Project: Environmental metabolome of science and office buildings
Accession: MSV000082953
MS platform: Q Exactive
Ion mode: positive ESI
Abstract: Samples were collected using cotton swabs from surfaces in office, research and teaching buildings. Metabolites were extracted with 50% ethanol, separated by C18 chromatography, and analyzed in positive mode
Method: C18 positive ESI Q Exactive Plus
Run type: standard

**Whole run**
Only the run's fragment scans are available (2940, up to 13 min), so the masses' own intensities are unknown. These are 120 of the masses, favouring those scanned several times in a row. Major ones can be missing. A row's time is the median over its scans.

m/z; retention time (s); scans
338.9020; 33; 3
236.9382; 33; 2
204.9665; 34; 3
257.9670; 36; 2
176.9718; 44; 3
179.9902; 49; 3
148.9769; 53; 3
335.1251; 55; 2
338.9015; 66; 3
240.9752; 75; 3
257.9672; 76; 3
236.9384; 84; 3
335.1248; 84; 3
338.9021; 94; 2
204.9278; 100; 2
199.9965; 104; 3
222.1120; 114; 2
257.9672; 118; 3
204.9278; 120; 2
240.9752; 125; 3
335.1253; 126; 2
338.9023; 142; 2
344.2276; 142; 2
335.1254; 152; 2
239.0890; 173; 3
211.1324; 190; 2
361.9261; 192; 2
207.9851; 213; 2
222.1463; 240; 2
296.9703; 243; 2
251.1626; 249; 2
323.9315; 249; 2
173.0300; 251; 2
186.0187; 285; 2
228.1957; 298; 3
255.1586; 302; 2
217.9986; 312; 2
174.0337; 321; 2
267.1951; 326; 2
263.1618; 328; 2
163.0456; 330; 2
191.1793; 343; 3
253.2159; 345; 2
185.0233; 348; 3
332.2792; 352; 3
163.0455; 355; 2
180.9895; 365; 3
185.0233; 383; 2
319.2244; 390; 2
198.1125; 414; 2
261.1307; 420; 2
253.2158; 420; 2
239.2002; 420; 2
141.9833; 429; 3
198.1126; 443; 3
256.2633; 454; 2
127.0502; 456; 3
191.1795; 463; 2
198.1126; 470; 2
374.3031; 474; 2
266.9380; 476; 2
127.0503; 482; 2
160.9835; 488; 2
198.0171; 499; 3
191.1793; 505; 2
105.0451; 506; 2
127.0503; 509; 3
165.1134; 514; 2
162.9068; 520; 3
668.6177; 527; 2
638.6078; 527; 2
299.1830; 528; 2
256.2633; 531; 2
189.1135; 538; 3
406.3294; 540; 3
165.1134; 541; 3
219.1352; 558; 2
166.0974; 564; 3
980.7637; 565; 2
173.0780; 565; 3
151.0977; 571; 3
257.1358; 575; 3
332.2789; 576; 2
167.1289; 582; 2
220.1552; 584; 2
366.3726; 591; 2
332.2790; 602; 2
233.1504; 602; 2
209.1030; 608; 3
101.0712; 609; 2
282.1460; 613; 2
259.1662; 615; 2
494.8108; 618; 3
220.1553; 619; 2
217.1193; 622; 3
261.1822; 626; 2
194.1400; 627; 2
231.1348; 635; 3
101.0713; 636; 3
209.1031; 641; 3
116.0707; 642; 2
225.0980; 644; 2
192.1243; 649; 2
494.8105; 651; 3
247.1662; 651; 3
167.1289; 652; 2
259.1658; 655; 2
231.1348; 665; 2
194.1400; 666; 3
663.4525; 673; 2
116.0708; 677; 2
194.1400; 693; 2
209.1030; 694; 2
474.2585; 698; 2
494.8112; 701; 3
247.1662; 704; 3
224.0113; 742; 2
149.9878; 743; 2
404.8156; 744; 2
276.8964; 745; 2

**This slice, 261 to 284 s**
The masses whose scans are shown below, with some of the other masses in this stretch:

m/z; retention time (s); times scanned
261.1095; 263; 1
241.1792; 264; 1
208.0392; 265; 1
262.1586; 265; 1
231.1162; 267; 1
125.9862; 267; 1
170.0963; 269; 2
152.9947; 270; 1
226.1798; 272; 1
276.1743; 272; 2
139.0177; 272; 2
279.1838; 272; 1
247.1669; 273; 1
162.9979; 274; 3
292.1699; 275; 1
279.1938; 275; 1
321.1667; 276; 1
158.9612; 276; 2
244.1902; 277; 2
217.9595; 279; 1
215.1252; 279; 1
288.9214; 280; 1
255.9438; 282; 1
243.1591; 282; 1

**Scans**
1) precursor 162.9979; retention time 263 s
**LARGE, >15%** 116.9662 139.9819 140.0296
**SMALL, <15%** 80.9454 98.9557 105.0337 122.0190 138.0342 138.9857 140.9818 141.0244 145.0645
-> Likely inorganic or metal-containing ion. Confidence 0.80.

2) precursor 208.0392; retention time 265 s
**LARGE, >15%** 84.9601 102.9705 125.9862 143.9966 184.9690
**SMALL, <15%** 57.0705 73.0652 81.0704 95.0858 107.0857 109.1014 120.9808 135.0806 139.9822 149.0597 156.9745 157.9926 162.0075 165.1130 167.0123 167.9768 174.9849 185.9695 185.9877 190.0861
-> Likely calcium adduct ion: CaC7H10N3O2+. Confidence 0.66.

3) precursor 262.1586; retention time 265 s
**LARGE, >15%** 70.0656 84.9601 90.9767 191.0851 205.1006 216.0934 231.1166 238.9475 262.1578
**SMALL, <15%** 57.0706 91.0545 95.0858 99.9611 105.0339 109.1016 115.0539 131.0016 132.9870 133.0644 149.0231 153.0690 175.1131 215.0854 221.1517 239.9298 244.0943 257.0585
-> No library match. No confident formula. Mass differences fit CH5N to 231.1166. By mass alone: 115.0539 C9H7+, 109.1016 C8H13+, 95.0858 C7H11+, 91.0545 C7H7+, 70.0656 C4H8N+, 57.0706 C4H9+. Commonly read as 70.0656 (proline immonium), though other structures fit.

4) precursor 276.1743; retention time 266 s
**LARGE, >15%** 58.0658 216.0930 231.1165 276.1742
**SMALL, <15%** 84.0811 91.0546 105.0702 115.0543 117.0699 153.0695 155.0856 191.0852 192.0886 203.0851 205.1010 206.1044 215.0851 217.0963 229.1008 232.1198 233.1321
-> Level 2: cyclobenzaprine | C20H21N | [M+H]+ | CN(C)CCC=C1c2ccccc2C=Cc2ccccc21 Isomers are not excluded. Class: Benzenoids / Dibenzocycloheptenes.
Peaks:
m/z 276.1742 C20H22N+ precursor
m/z 233.1321 C18H17+ (C2H5N lost)
m/z 231.1165 C18H15+ (C2H7N lost)
m/z 216.0930 C17H12+•
m/z 205.1010 C16H13+ (piece *C=C1c2ccccc2C=Cc2ccccc21)
m/z 203.0851 C16H11+ (piece *C=C1c2ccccc2C=Cc2ccccc21)
m/z 191.0852 C15H11+ (C5H11N lost)
m/z 155.0856 C12H11+
m/z 153.0695 C12H9+
m/z 117.0699 C9H9+
m/z 115.0543 C9H7+
m/z 105.0702 C8H9+
m/z 91.0546 C7H7+ benzyl/tropylium
m/z 84.0811 C5H10N+
m/z 58.0658 C3H8N+ dimethyliminium

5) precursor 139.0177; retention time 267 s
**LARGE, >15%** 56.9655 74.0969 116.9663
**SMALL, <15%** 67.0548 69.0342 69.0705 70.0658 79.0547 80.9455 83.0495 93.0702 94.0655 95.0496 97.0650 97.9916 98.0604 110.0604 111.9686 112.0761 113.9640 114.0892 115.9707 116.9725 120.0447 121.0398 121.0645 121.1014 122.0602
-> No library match. No confident formula.

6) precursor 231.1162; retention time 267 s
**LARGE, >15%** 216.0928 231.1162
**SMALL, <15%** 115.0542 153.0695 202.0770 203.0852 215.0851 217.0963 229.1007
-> The ion is C18H15+. Possibly formed in the source. Confidence 1.00.
Peaks:
m/z 231.1162 C18H15+ precursor
m/z 216.0928 C17H12+•
m/z 215.0851 C17H11+ (CH4 lost)
m/z 203.0852 C16H11+ (C2H4 lost)
m/z 153.0695 C12H9+ (C6H6 lost)
m/z 115.0542 C9H7+

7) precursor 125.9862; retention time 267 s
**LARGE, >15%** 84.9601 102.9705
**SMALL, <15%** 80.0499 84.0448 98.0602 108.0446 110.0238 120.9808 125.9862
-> Likely calcium adduct ion: CaC3H4NO2+. Confidence 0.65.

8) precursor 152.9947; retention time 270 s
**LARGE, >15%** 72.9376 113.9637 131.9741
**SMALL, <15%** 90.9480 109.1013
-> Likely inorganic or metal-containing ion. Confidence 0.80.

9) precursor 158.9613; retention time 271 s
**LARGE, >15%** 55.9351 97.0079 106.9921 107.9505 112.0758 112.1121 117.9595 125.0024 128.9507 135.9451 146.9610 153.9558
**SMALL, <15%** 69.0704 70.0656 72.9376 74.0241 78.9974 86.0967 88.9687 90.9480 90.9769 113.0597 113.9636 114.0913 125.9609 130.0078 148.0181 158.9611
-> Likely salt cluster ion. Confidence 0.95.

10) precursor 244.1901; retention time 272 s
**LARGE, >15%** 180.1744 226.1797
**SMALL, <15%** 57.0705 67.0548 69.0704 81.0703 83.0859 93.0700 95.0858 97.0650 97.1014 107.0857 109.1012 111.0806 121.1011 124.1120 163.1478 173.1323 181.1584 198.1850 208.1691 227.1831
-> Likely formula C13H25NO3 ([M+H]+, ion C13H26NO3+). Confidence 0.99. Likely class: Fatty Acyls.
Peaks:
m/z 226.1797 C13H24NO2+ (H2O lost)
m/z 208.1691 C13H22NO+ (2 H2O lost)
m/z 198.1850 C12H24NO+ (CH2O2 lost)
m/z 181.1584 C12H21O+ (CH5NO2 lost)
m/z 180.1744 C12H22N+ (CH2O2 + H2O lost)
m/z 173.1323 C13H17+
m/z 163.1478 C12H19+
m/z 121.1011 C9H13+
m/z 107.0857 C8H11+
m/z 97.1014 C7H13+
m/z 95.0858 C7H11+
m/z 83.0859 C6H11+
m/z 81.0703 C6H9+
Ranked candidates for C13H25NO3 [M+H]+:
13-amino-13-oxotridecanoic acid, NC(=O)CCCCCCCCCCCC(=O)O (in silico), p=0.21
other, p=0.79

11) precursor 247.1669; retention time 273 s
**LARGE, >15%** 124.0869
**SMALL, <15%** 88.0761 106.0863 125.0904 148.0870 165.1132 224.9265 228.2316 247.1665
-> The ion is C12H19N6+. Confidence 0.97.
Peaks:
m/z 247.1665 C12H19N6+ precursor
m/z 124.0869 C6H10N3+

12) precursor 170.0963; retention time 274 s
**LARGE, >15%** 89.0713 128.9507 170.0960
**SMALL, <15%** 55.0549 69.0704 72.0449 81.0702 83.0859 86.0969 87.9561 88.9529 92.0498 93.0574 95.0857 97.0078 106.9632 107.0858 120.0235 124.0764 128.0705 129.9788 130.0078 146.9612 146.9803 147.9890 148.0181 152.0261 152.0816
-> Tentative composition C12H12N+. Possibly formed in the source.

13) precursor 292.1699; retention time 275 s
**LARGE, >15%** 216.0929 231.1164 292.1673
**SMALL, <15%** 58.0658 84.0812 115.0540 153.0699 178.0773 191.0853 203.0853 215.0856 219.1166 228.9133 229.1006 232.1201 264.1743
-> Likely formula C20H21NO ([M+H]+, ion C20H22NO+). Confidence 0.85. Likely class: Dibenzocycloheptenes.
Peaks:
m/z 292.1673 C20H22NO+ precursor
m/z 264.1743 C19H22N+ (CO lost)
m/z 231.1164 C18H15+ (C2H7NO lost)
m/z 229.1006 C18H13+
m/z 219.1166 C17H15+ (C3H7NO lost)
m/z 216.0929 C17H12+•
m/z 215.0856 C17H11+
m/z 191.0853 C15H11+
m/z 153.0699 C12H9+
m/z 115.0540 C9H7+
m/z 84.0812 C5H10N+
m/z 58.0658 C3H8N+
Ranked candidates for C20H21NO [M+H]+:
Cyclobenzaprine N-Oxide, C[N+](C)([O-])CCC=C1c2ccccc2C=Cc2ccccc21, p=0.44
CN(CO)CCC=C1c2ccccc2C=Cc2ccccc21, p=0.06
other, p=0.50

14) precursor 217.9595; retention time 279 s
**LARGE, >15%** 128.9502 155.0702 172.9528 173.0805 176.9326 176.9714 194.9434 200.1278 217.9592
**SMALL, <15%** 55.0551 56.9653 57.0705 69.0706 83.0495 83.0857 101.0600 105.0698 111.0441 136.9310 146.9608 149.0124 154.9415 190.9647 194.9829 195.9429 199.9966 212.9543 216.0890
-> Likely inorganic or metal-containing ion. Confidence 0.80.

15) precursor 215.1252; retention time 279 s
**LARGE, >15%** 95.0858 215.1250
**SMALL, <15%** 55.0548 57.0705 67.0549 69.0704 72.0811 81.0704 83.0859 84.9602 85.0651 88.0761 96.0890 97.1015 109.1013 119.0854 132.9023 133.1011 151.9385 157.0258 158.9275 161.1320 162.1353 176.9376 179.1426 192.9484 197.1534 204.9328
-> Tentative composition C9H20NaO4+. This spectrum alone may not be enough to confirm it.

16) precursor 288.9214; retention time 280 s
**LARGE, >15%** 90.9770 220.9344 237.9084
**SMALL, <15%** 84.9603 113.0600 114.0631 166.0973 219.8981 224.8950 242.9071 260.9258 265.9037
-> Likely inorganic or metal-containing ion. Confidence 0.80.

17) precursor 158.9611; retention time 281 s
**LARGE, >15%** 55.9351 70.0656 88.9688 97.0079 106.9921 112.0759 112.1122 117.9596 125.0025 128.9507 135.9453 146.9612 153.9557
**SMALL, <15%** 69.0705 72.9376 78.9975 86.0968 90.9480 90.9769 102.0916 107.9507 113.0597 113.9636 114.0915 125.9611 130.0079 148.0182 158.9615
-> Likely iron adduct ion: FeC3H5NO3+. Confidence 0.95.

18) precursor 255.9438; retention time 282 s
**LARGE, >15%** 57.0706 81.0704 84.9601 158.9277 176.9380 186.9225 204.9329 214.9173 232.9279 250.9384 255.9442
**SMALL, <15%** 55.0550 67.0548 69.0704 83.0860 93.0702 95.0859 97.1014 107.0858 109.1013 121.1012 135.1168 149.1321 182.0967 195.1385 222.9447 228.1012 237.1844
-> Likely inorganic or metal-containing ion. A better scan would help confirm this. Confidence 0.78.

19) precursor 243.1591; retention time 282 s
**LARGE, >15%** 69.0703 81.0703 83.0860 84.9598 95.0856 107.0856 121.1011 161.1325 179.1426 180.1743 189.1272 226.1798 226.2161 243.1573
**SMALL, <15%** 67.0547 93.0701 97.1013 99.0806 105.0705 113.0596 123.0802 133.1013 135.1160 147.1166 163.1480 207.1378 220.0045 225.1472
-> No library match. No confident formula. Mass differences fit 2 H2O to 207.1378, 3 H2O to 189.1272, CH2O2 + H2O to 179.1426, C6H10O4 to 97.1013. By mass alone: 163.1480 C12H19+, 121.1011 C9H13+, 107.0856 C8H11+, 99.0806 C6H11O+, 97.1013 C7H13+, 95.0856 C7H11+, 93.0701 C7H9+, 83.0860 C6H11+, 81.0703 C6H9+, 69.0703 C5H9+, 67.0547 C5H7+.

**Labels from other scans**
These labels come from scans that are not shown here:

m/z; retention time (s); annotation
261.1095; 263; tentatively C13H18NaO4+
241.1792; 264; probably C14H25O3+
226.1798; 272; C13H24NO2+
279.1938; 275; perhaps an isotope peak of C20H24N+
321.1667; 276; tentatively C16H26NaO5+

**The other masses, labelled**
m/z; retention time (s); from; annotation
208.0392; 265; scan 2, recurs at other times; probably a calcium adduct ion (perhaps background, or a peak's tail)
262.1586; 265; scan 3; unlabelled
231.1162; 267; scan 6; C18H15+
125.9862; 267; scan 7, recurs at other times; probably a calcium adduct ion (perhaps background, or a peak's tail)
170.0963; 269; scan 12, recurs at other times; tentatively C12H12N+ (perhaps background, or a peak's tail)
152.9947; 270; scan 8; probably an inorganic or metal-containing ion
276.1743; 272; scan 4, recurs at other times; putatively cyclobenzaprine, C20H21N [M+H]+ (perhaps background, or a peak's tail)
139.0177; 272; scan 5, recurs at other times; unlabelled (perhaps background, or a peak's tail)
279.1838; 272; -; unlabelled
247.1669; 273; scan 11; C12H19N6+
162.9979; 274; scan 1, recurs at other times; probably an inorganic or metal-containing ion (perhaps background, or a peak's tail)
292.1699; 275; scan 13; probably C20H21NO [M+H]+
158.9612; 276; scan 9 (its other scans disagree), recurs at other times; probably a salt cluster ion (perhaps background, or a peak's tail)
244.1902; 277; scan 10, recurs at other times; probably C13H25NO3 [M+H]+ (perhaps background, or a peak's tail)
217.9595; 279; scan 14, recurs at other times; probably an inorganic or metal-containing ion (perhaps background, or a peak's tail)
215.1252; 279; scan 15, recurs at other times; tentatively C9H20NaO4+ (perhaps background, or a peak's tail)
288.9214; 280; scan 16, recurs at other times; probably an inorganic or metal-containing ion (perhaps background, or a peak's tail)
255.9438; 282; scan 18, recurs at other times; probably an inorganic or metal-containing ion (perhaps background, or a peak's tail)
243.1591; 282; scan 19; unlabelled